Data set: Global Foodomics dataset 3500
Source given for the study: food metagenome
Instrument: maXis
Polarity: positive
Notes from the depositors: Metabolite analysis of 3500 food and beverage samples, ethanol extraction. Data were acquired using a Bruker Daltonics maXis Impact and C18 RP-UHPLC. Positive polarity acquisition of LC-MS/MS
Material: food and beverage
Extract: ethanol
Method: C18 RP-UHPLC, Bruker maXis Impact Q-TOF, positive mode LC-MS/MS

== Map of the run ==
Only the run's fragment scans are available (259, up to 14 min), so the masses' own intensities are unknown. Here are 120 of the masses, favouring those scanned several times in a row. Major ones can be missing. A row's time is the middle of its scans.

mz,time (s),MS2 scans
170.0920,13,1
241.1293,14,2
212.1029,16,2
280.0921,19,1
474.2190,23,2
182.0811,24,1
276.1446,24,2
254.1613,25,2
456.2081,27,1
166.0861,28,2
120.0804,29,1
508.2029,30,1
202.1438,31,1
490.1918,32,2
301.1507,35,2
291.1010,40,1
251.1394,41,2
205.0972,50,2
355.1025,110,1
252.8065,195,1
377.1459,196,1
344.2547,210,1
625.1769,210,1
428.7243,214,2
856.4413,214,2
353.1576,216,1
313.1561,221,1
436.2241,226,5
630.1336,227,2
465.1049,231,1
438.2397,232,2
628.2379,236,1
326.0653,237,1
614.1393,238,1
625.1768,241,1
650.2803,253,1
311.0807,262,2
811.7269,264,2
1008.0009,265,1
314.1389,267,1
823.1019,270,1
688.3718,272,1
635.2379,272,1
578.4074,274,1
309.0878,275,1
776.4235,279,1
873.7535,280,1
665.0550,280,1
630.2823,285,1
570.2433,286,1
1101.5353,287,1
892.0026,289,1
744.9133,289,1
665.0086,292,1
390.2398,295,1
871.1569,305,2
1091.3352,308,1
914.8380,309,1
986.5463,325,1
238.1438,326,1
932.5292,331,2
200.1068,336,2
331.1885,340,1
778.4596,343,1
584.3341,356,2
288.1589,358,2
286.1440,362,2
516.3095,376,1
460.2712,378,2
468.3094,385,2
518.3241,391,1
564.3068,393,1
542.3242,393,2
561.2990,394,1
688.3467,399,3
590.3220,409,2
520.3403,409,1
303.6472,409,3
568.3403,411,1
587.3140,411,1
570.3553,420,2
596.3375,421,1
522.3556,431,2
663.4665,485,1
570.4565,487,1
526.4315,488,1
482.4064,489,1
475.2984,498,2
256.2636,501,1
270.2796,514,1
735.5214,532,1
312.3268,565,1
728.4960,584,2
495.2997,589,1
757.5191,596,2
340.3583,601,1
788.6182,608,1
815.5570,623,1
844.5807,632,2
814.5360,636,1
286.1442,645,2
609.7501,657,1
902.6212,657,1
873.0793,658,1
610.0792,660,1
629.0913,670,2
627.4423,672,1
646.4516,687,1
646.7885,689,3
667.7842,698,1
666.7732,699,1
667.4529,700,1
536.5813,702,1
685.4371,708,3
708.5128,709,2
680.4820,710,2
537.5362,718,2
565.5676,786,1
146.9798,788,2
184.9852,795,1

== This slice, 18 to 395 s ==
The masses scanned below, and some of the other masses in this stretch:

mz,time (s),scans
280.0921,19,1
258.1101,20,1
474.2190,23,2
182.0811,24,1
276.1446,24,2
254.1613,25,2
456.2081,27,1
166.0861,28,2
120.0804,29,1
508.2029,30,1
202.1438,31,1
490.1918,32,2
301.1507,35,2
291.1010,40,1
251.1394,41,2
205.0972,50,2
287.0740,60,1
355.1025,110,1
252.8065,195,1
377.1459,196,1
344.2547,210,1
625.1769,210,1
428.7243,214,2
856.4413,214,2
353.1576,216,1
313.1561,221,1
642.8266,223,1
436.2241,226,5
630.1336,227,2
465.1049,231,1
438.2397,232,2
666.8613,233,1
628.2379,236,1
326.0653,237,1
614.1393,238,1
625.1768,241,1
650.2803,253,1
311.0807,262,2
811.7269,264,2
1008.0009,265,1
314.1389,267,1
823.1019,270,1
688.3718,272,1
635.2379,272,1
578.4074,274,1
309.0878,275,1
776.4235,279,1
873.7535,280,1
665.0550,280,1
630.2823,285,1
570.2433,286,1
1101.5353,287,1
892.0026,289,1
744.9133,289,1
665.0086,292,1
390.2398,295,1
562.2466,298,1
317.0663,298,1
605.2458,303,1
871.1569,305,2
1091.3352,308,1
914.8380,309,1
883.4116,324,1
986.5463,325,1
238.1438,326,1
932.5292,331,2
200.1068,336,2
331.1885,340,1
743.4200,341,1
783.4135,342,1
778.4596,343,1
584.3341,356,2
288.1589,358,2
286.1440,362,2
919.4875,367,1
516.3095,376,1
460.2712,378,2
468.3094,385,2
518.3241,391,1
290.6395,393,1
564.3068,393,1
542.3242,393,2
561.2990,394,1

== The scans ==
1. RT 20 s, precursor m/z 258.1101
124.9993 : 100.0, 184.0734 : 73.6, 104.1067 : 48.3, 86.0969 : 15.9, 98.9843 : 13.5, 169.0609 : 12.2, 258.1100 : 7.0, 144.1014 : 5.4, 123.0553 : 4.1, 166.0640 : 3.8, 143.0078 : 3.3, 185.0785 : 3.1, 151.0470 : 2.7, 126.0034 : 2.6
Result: Level 2: Glycero-3-phosphocholine | C8H20NO6P | [M+H]+ | C(COP(=O)([O-])OCC(O)CO)[N+](C)(C)C. (Lipids and lipid-like molecules > Glycerophospholipids).
Peaks:
- 86.0969 = C5H12N+
- 98.9843 = H4O4P+
- 104.1067 = C5H14NO+ choline
- 124.9993 = C2H6O4P+
- 184.0734 = C5H15NO4P+ phosphocholine head group
- 258.1100 = C8H21NO6P+ precursor

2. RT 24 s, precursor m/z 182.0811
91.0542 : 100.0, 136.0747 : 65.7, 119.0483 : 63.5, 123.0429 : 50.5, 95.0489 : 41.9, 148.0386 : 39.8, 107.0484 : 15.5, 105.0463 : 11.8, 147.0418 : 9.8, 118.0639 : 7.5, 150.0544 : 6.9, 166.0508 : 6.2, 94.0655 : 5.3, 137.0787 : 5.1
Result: Level 3: C9H11NO3 | [M+H]+ | Tyrosine or isomer | NC(Cc1ccc(O)cc1)C(=O)O. Belongs to Carboxylic acids and derivatives.
Peaks:
- 91.0542 = C7H7+ loss of C2H5NO3
- 95.0489 = C6H7O+ loss of C3H5NO2
- 107.0484 = C7H7O+ loss of C2H5NO2
- 118.0639 = C8H8N+ loss of CH2O2 + H2O
- 119.0483 = C8H7O+ loss of CH5NO2
- 123.0429 = C7H7O2+ loss of C2H5NO
- 136.0747 = C8H10NO+ loss of CH2O2

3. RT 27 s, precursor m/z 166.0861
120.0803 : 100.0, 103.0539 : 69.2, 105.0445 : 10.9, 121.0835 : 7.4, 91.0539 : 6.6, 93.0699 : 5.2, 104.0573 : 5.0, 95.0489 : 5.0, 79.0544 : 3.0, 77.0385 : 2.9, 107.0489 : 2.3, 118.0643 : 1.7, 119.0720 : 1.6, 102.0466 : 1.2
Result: Level 2: Phenylalanine | C9H11NO2 | [M+H]+ | NC(Cc1ccccc1)C(=O)O. Compound class: Organic acids and derivatives > Carboxylic acids and derivatives.
Peaks:
- 79.0544 = C6H7+ (*c1ccccc1)
- 91.0539 = C7H7+ benzyl/tropylium
- 93.0699 = C7H9+ (*Cc1ccccc1)
- 95.0489 = C6H7O+ loss of C3H5NO
- 103.0539 = C8H7+ loss of CH5NO2
- 118.0643 = C8H8N+ loss of CH4O2
- 120.0803 = C8H10N+ phenylalanine immonium

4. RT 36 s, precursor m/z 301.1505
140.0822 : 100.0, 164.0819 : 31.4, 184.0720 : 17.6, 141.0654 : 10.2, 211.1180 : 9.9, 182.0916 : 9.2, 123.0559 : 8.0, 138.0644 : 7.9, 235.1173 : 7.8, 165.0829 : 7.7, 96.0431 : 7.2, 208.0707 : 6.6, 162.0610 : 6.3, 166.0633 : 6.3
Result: Ion formula probably C12H21N4O5+. Estimated probability 0.54.
Peaks:
- 140.0822 = C6H10N3O+
- 141.0654 = C6H9N2O2+
- 164.0819 = C8H10N3O+
- 182.0916 = C8H12N3O2+
- 184.0720 = C7H10N3O3+
- 208.0707 = C9H10N3O3+
- 211.1180 = C9H15N4O2+ loss of C3H6O3
- 235.1173 = C11H15N4O2+

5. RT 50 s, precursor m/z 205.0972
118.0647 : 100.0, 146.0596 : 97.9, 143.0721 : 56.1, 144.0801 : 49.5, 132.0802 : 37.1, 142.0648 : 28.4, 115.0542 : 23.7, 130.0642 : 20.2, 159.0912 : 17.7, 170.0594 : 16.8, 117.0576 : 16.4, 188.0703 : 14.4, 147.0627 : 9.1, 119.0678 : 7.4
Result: C11H12N2O2, seen as [M+H]+. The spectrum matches Tryptophan, NC(Cc1c[nH]c2ccccc12)C(=O)O (MSI level 2). (Indoles and derivatives).
Peaks:
- 115.0542 = C9H7+ loss of C2H6N2O2
- 117.0576 = C8H7N+•
- 118.0647 = C8H8N+ (*c1c[nH]c2ccccc12)
- 130.0642 = C9H8N+ indolylmethyl (quinolinium)
- 132.0802 = C9H10N+ (*Cc1c[nH]c2ccccc12)
- 142.0648 = C10H8N+ loss of CH5NO2
- 143.0721 = C10H9N+•
- 144.0801 = C10H10N+ loss of CH3NO2
- 146.0596 = C9H8NO+ loss of C2H5NO
- 159.0912 = C10H11N2+ tryptophan immonium
- 170.0594 = C11H8NO+ loss of H2O + NH3
- 188.0703 = C11H10NO2+ loss of NH3

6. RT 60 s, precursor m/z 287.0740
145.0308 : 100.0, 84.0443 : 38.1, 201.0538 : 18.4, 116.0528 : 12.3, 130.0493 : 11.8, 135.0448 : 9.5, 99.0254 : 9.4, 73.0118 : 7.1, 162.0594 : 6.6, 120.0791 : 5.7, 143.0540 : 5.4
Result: Small ions: 130.0493 C5H8NO3+, 84.0443 C4H6NO+.

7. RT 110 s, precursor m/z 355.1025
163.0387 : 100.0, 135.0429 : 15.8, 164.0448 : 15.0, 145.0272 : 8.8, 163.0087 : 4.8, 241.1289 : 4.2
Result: Likely Chlorogenic Acid, O=C(C=Cc1ccc(O)c(O)c1)OC1CC(O)(C(=O)O)CC(O)C1O (C16H18O9, [M+H]+). Estimated probability 0.74. Class: Cinnamic acids and derivatives.
Possible structures for C16H18O9 [M+H]+ (probability):
- Chlorogenic Acid, O=C(C=Cc1ccc(O)c(O)c1)OC1CC(O)(C(=O)O)CC(O)C1O: 74%
- Cryptochlorogenic acid, O=C(C=Cc1ccc(O)c(O)c1)OC1C(O)CC(O)(C(=O)O)CC1O: 4%
- not listed: 22%
Peaks:
- 135.0429 = C8H7O2+ (*C=Cc1ccc(O)c(O)c1)
- 145.0272 = C9H5O2+
- 163.0387 = C9H7O3+ caffeoyl acylium

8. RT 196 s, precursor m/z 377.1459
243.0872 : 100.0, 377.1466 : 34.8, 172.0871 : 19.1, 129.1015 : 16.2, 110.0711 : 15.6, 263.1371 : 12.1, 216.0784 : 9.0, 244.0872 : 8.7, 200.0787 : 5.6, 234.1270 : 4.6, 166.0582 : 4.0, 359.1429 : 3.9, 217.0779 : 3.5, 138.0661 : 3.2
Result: Best structure, with high confidence: Riboflavin, Cc1cc2nc3c(=O)[nH]c(=O)nc-3n(CC(O)C(O)C(O)CO)c2cc1C (C17H20N4O6, [M+H]+). Estimated probability 0.90. Class: Pteridines and derivatives.
Possible structures for C17H20N4O6 [M+H]+ (probability):
- Riboflavin, Cc1cc2nc3c(=O)[nH]c(=O)nc-3n(CC(O)C(O)C(O)CO)c2cc1C: 90%
- not listed: 10%
Peaks:
- 110.0711 = C5H8N3+
- 129.1015 = C6H13N2O+
- 172.0871 = C10H10N3+
- 243.0872 = C12H11N4O2+ (*n1c2nc(=O)[nH]c(=O)c-2nc2cc(C)c(C)cc21)
- 377.1466 = C17H21N4O6+ precursor

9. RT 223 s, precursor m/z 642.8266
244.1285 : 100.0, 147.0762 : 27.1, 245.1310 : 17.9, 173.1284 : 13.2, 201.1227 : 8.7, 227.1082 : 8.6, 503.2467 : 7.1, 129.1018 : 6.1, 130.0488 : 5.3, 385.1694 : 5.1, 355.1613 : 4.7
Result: Small ions: 173.1284 C8H17N2O2+, 147.0762 C5H11N2O3+, 130.0488 C5H8NO3+, 129.1018 C6H13N2O+.

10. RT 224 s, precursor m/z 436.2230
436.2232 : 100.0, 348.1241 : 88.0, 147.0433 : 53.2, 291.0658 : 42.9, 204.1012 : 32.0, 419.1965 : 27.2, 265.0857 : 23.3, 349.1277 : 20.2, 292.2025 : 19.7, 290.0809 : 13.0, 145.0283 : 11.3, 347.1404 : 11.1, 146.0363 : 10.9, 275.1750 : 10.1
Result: Likely formula C25H29N3O4 ([M+H]+, ion C25H30N3O4+).

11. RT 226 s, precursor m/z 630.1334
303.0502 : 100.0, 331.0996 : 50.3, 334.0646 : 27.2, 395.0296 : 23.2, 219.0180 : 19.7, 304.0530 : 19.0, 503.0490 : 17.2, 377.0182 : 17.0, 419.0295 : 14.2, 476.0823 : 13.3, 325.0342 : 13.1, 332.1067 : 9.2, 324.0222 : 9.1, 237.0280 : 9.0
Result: No annotation.

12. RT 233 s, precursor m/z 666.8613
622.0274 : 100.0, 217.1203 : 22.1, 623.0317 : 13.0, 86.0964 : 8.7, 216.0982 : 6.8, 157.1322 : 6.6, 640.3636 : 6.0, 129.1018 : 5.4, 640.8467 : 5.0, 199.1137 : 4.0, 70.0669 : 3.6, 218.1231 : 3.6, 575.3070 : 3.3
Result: Small ions: 129.1018 C6H13N2O+, 86.0964 C5H12N+.

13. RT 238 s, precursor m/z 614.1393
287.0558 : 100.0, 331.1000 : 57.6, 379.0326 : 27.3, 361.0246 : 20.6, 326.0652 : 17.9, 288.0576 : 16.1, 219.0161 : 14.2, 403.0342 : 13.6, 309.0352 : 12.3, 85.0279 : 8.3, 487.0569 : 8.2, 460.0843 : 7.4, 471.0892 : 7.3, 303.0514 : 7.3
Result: Small ions: 85.0279 C4H5O2+.

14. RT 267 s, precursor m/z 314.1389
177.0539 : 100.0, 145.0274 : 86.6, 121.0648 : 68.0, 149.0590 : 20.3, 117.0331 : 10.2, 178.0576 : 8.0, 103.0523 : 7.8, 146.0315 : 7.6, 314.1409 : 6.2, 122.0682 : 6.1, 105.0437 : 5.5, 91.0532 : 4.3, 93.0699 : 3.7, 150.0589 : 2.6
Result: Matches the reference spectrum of feruloyltyramine. Formula C18H19NO4, ion [M+H]+, structure COc1cc(C=CC(O)=NCCc2ccc(O)cc2)ccc1O. Class: Benzenoids > Phenols.
Peaks:
- 91.0532 = C7H7+ benzyl/tropylium
- 93.0699 = C7H9+
- 117.0331 = C8H5O+
- 121.0648 = C8H9O+ (*CCc1ccc(O)cc1)
- 145.0274 = C9H5O2+
- 149.0590 = C9H9O2+ (*C=Cc1ccc(O)c(OC)c1)
- 177.0539 = C10H9O3+
- 314.1409 = C18H20NO4+ precursor

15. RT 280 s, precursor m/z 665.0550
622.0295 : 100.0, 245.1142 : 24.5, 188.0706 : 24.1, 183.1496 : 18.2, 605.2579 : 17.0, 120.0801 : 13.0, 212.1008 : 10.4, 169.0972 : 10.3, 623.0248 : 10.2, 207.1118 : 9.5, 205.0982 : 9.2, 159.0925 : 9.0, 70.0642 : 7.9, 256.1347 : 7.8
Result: Small ions: 120.0801 C8H10N+.

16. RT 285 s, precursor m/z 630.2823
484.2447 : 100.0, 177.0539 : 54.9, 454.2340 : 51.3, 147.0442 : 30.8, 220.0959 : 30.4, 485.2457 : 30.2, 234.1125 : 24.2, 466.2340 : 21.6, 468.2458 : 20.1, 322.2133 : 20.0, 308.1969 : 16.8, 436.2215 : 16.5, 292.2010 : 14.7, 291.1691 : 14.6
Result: Tentatively COc1cc(C=CC(=O)NCCCN(CCCCNC(=O)C=Cc2ccc(O)cc2)C(=O)C=Cc2ccc(O)c(O)c2)ccc1O or a related isomer (C35H39N3O8, [M+H]+). Estimated probability 0.52. Class: Cinnamic acids and derivatives.
Peaks:
- 147.0442 = C9H7O2+
- 177.0539 = C10H9O3+
- 220.0959 = C12H14NO3+
- 234.1125 = C13H16NO3+
- 291.1691 = C16H23N2O3+
- 292.2010 = C16H26N3O2+
- 322.2133 = C19H30O4+•
- 436.2215 = C25H30N3O4+
- 454.2340 = C27H34O6+•
- 466.2340 = C28H34O6+•
- 484.2447 = C28H36O7+•

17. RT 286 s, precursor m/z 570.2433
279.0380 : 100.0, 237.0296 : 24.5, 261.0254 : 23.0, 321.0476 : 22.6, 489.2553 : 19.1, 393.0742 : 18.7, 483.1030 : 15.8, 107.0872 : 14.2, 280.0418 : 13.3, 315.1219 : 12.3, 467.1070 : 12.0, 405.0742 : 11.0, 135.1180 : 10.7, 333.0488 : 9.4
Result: Not annotated.

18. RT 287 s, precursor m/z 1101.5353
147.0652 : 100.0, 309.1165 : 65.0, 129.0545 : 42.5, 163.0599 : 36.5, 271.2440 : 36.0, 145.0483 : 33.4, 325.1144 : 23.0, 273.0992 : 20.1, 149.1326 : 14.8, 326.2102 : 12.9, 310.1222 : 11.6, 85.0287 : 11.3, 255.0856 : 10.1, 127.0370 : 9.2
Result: Likely formula C50H84O26 ([M+H]+, ion C50H85O26+). Estimated probability 0.98. Class: Prenol lipids.
Possible structures for C50H84O26 [M+H]+ (probability):
- C=CC(C)(CCC=C(C)CCC=C(C)CCC=C(C)COC1OC(COC2OC(C)C(O)C(O)C2O)C(O)C(O)C1OC1OC(CO)C(O)C(O)C1O)OC1OC(CO)C(O)C(O)C1OC1OC(CO)C(O)C(O)C1O: 20%
- Capsianoside III, C=CC(C)(CCC=C(C)CCC=C(C)CCC=C(C)COC1OC(CO)C(O)C(O)C1OC1OC(COC2OC(C)C(O)C(O)C2O)C(O)C(O)C1O)OC1OC(CO)C(O)C(O)C1OC1OC(CO)C(O)C(O)C1O: 17%
- C=CC(C)(CCC=C(C)CCC=C(C)CCC=C(C)COC1OC(COC2OC(C)C(O)C(O)C2O)C(O)C(O)C1OC1OC(CO)C(O)C(O)C1O)OC1OC(CO)C(OC2OC(CO)C(O)C(O)C2O)C(O)C1O: 5%
- C=CC(C)(CCC=C(C)CCC=C(C)C(O)CC=C(C)COC1OC(COC2OC(C)C(O)C(O)C2O)C(OC2OC(C)C(O)C(O)C2O)C(O)C1O)OC1OC(CO)C(O)C(O)C1OC1OC(CO)C(O)C(O)C1O: 4%
- not listed: 54%
Peaks:
- 85.0287 = C4H5O2+
- 129.0545 = C6H9O3+
- 145.0483 = C6H9O4+
- 147.0652 = C6H11O4+
- 149.1326 = C11H17+
- 163.0599 = C6H11O5+
- 255.0856 = C12H15O6+
- 309.1165 = C12H21O9+

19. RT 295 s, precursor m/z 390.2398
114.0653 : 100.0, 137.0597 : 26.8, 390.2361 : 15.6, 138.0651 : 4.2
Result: Ion formula probably C21H32N3O4+. This ion alone may not settle the call. Estimated probability 0.59.
Peaks:
- 114.0653 = C4H8N3O+
- 137.0597 = C8H9O2+
- 390.2361 = C21H32N3O4+ precursor

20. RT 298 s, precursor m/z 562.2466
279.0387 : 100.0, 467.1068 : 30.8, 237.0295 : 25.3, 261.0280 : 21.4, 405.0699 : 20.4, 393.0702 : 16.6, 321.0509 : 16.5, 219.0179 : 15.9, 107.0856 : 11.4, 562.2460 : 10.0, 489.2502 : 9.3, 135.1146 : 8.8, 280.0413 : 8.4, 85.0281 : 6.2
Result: Small ions: 107.0856 C8H11+, 85.0281 C4H5O2+.

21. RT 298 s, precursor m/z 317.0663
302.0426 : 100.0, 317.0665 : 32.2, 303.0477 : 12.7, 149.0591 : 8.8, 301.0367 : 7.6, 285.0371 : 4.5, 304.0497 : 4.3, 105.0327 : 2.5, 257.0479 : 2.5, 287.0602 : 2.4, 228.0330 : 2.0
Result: Ion formula C16H13O7+; adduct and structure open.

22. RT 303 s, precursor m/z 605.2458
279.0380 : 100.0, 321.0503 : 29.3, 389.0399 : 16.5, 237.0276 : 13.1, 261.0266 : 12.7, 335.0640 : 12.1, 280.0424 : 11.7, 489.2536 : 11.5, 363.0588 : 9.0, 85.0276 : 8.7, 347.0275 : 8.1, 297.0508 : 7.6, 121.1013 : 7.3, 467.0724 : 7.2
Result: Small ions: 121.1013 C9H13+, 85.0276 C4H5O2+.

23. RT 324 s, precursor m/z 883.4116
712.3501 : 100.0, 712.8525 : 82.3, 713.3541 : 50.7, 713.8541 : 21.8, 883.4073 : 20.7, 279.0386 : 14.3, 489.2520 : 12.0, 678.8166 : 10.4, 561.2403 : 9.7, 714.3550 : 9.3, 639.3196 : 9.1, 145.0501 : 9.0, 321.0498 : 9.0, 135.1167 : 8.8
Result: Small ions: 145.0501 C7H5N4+, 135.1167 C10H15+.

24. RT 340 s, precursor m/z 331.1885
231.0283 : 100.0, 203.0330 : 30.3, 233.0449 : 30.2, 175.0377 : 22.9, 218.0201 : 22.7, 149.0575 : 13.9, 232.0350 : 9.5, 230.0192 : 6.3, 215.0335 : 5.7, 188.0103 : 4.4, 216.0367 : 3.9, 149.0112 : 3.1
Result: Ion formula C18H28NaO4+; adduct and structure open. This ion alone may not settle the call. Some main peaks are unassigned, so the spectrum may be mixed.

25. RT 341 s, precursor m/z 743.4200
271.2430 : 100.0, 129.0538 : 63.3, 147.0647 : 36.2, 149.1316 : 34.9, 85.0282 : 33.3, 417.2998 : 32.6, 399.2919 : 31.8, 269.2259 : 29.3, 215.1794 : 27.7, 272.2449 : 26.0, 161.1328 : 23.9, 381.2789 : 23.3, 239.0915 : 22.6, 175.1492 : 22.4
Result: Likely formula C38H62O14 ([M+H]+, ion C38H63O14+). Estimated probability 0.77. Class: Prenol lipids.
Peaks:
- 85.0282 = C4H5O2+
- 129.0538 = C6H9O3+
- 147.0647 = C6H11O4+
- 149.1316 = C11H17+
- 161.1328 = C12H17+
- 215.1794 = C16H23+
- 239.0915 = C12H15O5+
- 269.2259 = C20H29+
- 381.2789 = C26H37O2+
- 417.2998 = C26H41O4+

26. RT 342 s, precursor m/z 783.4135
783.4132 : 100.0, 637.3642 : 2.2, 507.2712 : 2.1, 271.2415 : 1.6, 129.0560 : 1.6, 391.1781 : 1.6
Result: Ion formula probably C38H64NaO15+. This ion alone may not settle the call.

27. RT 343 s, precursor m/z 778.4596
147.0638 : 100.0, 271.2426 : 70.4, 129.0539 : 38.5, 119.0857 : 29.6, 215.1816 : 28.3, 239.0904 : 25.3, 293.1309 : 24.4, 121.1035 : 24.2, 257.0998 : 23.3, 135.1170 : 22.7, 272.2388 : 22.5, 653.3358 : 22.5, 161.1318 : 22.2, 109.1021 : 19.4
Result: Likely formula C38H64O15 ([M+NH4]+, ion C38H68NO15+). Estimated probability 0.76.
Peaks:
- 119.0857 = C9H11+
- 129.0539 = C6H9O3+
- 135.1170 = C10H15+
- 147.0638 = C6H11O4+
- 161.1318 = C12H17+
- 239.0904 = C12H15O5+
- 293.1309 = C23H17+
- 653.3358 = C30H53O15+

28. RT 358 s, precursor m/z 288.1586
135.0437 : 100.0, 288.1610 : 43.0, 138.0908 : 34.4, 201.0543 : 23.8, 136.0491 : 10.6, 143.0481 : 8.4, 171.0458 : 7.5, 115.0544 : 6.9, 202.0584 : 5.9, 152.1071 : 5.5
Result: Likely Piperanine, O=C(C=CCCc1ccc2c(c1)OCO2)N1CCCCC1 (C17H21NO3, [M+H]+). Estimated probability 0.81. Class: Benzodioxoles.
Possible structures for C17H21NO3 [M+H]+ (probability):
- Piperanine, O=C(C=CCCc1ccc2c(c1)OCO2)N1CCCCC1: 81%
- not listed: 19%
Peaks:
- 115.0544 = C9H7+
- 135.0437 = C8H7O2+ methylenedioxybenzyl or methoxybenzoyl
- 138.0908 = C8H12NO+ (*C=CC(=O)N1CCCCC1)
- 143.0481 = C10H7O+
- 152.1071 = C9H14NO+ (*CC=CC(=O)N1CCCCC1)
- 201.0543 = C12H9O3+ loss of C5H13N
- 288.1610 = C17H22NO3+ precursor

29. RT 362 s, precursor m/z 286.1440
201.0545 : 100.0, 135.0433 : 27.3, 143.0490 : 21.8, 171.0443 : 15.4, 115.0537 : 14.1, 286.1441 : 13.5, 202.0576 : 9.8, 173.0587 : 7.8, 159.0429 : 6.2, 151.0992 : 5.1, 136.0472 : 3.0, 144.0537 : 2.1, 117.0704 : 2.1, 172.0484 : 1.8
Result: [M+H]+, C17H19NO3, O=C(C=CC=Cc1ccc2c(c1)OCO2)N1CCCCC1, Piperine [level 2]. Class: Alkaloids and derivatives.
Peaks:
- 115.0537 = C9H7+
- 135.0433 = C8H7O2+
- 143.0490 = C10H7O+
- 159.0429 = C10H7O2+
- 171.0443 = C11H7O2+
- 173.0587 = C11H9O2+ (*C=CC=Cc1ccc2c(c1)OCO2)
- 201.0545 = C12H9O3+ (*C(=O)C=CC=Cc1ccc2c(c1)OCO2)
- 286.1441 = C17H20NO3+ precursor

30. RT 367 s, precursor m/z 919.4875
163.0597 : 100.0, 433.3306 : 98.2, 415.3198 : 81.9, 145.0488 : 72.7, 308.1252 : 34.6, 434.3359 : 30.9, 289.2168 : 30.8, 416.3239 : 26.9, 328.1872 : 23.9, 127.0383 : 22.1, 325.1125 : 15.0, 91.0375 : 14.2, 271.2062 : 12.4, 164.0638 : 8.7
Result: Likely formula C45H74O19 ([M+H]+, ion C45H75O19+). Estimated probability 0.94. Class: Steroids and steroid derivatives.
Possible structures for C45H74O19 [M+H]+ (probability):
- CC1=C(CCC(C)COC2OC(CO)C(O)C(O)C2O)OC2CC3C4CCC5CC(OC6OC(CO)C(O)C(O)C6OC6OC(CO)C(O)C(O)C6O)C(O)CC5(C)C4CCC3(C)C12: 4%
- CC1CCC2(OC1)OC1CC3C4CCC5CC(OC6OC(CO)C(O)C(OC7OC(CO)C(O)C(O)C7OC7OC(CO)C(O)C(O)C7O)C6O)C(O)CC5(C)C4CCC3(C)C1C2C: 4%
- CC1CCC2(OC1)OC1CC3C4CCC5CC(OC6OC(CO)C(OC7OC(CO)C(O)C(O)C7O)C(O)C6OC6OC(CO)C(O)C(O)C6O)C(O)CC5(C)C4CCC3(C)C1C2C: 3%
- not listed: 89%
Peaks:
- 127.0383 = C6H7O3+
- 145.0488 = C6H9O4+
- 163.0597 = C6H11O5+
- 308.1252 = C16H20O6+•
- 325.1125 = C12H21O10+
- 328.1872 = C17H28O6+•
- 415.3198 = C27H43O3+
- 433.3306 = C27H45O4+

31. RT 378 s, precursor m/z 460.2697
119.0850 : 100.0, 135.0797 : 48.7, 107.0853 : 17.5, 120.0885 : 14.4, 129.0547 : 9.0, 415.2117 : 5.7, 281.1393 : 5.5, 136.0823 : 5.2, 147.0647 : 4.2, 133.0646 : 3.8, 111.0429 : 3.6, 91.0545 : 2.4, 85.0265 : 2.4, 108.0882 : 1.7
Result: Small ions: 135.0797 C9H11O+, 129.0547 C6H9O3+, 119.0850 C9H11+, 107.0853 C8H11+. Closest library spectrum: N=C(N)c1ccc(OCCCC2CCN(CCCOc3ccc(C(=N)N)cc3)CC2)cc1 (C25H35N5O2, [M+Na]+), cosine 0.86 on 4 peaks; too weak to name it.

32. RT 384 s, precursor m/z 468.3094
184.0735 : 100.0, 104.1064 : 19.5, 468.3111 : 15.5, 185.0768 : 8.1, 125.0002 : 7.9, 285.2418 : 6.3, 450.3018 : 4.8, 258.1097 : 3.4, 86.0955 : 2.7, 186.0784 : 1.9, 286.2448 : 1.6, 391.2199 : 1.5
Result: Fragments are those of a lysophosphatidylcholine. Mass fits LPC 14:0, C22H46NO7P, as [M+H]+.
Peaks:
- 104.1064 = C5H14NO+
- 125.0002 = C2H6O4P+
- 184.0735 = C5H15NO4P+
- 285.2418 = C17H33O3+
- 468.3111 = C22H47NO7P+ precursor

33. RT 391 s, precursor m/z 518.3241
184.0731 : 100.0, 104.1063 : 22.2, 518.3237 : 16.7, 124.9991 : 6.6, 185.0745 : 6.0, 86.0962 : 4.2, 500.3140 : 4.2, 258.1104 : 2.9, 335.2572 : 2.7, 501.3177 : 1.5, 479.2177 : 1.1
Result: Level 3: LPC 18:3 | C26H48NO7P | [M+H]+. The chain is known only by its carbons and double bonds.
Peaks:
- 86.0962 = C5H12N+
- 104.1063 = C5H14NO+
- 124.9991 = C2H6O4P+
- 184.0731 = C5H15NO4P+
- 518.3237 = C26H49NO7P+ precursor

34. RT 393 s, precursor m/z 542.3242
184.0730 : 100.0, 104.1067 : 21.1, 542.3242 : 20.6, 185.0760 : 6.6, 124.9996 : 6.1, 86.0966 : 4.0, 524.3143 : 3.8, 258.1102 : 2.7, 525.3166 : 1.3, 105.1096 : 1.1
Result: Level 3: LPC 20:5 | C28H48NO7P | [M+H]+.
Peaks:
- 86.0966 = C5H12N+
- 104.1067 = C5H14NO+
- 124.9996 = C2H6O4P+
- 184.0730 = C5H15NO4P+
- 542.3242 = C28H49NO7P+ precursor

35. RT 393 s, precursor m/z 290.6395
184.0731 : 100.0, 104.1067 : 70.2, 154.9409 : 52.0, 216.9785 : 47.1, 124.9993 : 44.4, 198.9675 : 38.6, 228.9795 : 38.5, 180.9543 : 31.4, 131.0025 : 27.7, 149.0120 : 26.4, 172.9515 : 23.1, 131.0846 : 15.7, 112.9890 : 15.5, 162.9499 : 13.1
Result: Unknown.

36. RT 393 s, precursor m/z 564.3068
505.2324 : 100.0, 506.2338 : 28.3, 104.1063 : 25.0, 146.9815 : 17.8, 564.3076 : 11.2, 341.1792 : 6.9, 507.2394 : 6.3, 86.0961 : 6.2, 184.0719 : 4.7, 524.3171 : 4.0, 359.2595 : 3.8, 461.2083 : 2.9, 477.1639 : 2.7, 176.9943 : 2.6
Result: Appears at about the same time as scan 34, and together they fit one molecule, C28H48NO7P, as [M+H]+ there and [M+Na]+ here. Likely the lipid LPC 20:5 (C28H48NO7P, [M+Na]+). Estimated probability 0.73.
Peaks:
- 86.0961 = C5H12N+
- 104.1063 = C5H14NO+
- 146.9815 = C2H5NaO4P+
- 505.2324 = C25H39NaO7P+ loss of C3H9N
- 564.3076 = C28H48NNaO7P+ precursor

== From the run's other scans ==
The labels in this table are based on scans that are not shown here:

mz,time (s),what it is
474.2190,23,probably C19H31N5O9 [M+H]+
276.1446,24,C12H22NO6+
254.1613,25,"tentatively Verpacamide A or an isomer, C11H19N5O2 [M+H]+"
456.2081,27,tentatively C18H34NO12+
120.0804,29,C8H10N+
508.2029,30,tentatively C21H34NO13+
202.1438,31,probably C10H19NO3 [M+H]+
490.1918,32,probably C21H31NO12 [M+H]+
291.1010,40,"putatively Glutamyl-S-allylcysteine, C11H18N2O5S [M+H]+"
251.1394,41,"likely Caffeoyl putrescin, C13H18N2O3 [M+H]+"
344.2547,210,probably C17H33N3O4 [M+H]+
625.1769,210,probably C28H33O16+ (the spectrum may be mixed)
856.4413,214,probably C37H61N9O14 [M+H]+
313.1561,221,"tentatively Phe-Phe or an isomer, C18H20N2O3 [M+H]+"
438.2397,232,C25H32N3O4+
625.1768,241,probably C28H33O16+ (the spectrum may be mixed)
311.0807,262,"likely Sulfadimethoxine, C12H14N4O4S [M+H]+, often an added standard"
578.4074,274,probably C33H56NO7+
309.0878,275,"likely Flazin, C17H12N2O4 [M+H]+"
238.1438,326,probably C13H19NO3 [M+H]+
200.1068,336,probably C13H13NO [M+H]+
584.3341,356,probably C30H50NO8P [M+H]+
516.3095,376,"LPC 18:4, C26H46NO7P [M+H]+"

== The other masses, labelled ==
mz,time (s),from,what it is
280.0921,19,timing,probably [M+Na]+ of the molecule that gives 258.1101 (putatively Glycero-3-phosphocholine)
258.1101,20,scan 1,"putatively Glycero-3-phosphocholine, C8H20NO6P [M+H]+"
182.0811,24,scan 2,"tentatively Tyrosine or an isomer, C9H11NO3 [M+H]+"
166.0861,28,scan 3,"putatively Phenylalanine, C9H11NO2 [M+H]+"
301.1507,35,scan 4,tentatively C12H21N4O5+
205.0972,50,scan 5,"putatively Tryptophan, C11H12N2O2 [M+H]+"
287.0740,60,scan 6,unknown
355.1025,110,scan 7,"likely Chlorogenic Acid, C16H18O9 [M+H]+"
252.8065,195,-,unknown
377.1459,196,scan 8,"Riboflavin, C17H20N4O6 [M+H]+"
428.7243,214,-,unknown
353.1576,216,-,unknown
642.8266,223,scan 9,unknown
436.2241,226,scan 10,probably C25H29N3O4 [M+H]+
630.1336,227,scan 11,unknown
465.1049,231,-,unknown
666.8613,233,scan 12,unknown
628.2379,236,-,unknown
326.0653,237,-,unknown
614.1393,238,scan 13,unknown
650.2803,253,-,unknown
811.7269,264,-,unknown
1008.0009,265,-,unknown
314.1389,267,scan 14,"putatively feruloyltyramine, C18H19NO4 [M+H]+"
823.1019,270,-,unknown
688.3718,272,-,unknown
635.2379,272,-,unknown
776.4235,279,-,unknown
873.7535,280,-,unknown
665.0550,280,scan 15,unknown
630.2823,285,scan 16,"tentatively COc1cc(C=CC(=O)NCCCN(CCCCNC(=O)C=Cc2ccc(O)cc2)C(=O)C=Cc2ccc(O)c(O)c2)ccc1O or an isomer, C35H39N3O8 [M+H]+"
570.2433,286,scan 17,unknown
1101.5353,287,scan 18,probably C50H84O26 [M+H]+
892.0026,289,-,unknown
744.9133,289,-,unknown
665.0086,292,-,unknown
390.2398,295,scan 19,tentatively C21H32N3O4+
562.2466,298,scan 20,unknown
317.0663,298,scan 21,probably C16H13O7+
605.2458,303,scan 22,unknown
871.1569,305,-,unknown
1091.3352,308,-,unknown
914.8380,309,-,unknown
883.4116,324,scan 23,unknown
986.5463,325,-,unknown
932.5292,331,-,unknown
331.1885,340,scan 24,probably C18H28NaO4+ (the spectrum may be mixed)
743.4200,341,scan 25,probably C38H62O14 [M+H]+
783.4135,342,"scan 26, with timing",probably [M+Na]+ of the molecule that gives 778.4596 (C38H64O15)
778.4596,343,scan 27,probably C38H64O15 [M+NH4]+
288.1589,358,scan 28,"likely Piperanine, C17H21NO3 [M+H]+"
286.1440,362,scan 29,"putatively Piperine, C17H19NO3 [M+H]+"
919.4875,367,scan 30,probably C45H74O19 [M+H]+
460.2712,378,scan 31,unknown
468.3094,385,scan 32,"LPC 14:0, C22H46NO7P [M+H]+"
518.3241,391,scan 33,"LPC 18:3, C26H48NO7P [M+H]+"
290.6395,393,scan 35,unknown
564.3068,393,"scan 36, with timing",probably [M+Na]+ of the molecule that gives 542.3242 (LPC 20:5)
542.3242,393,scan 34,"LPC 20:5, C28H48NO7P [M+H]+"
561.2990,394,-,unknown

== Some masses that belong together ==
- At 20 s, 2 masses probably come from one molecule, putatively Glycero-3-phosphocholine (C8H20NO6P): 258.1101 [M+H]+ and 280.0921 [M+Na]+.
- At 343 s, 2 masses probably come from one molecule, C38H64O15: 778.4596 [M+NH4]+ and 783.4135 [M+Na]+.
- At 393 s, 2 masses probably come from one molecule, LPC 20:5 (C28H48NO7P): 542.3242 [M+H]+ and 564.3068 [M+Na]+.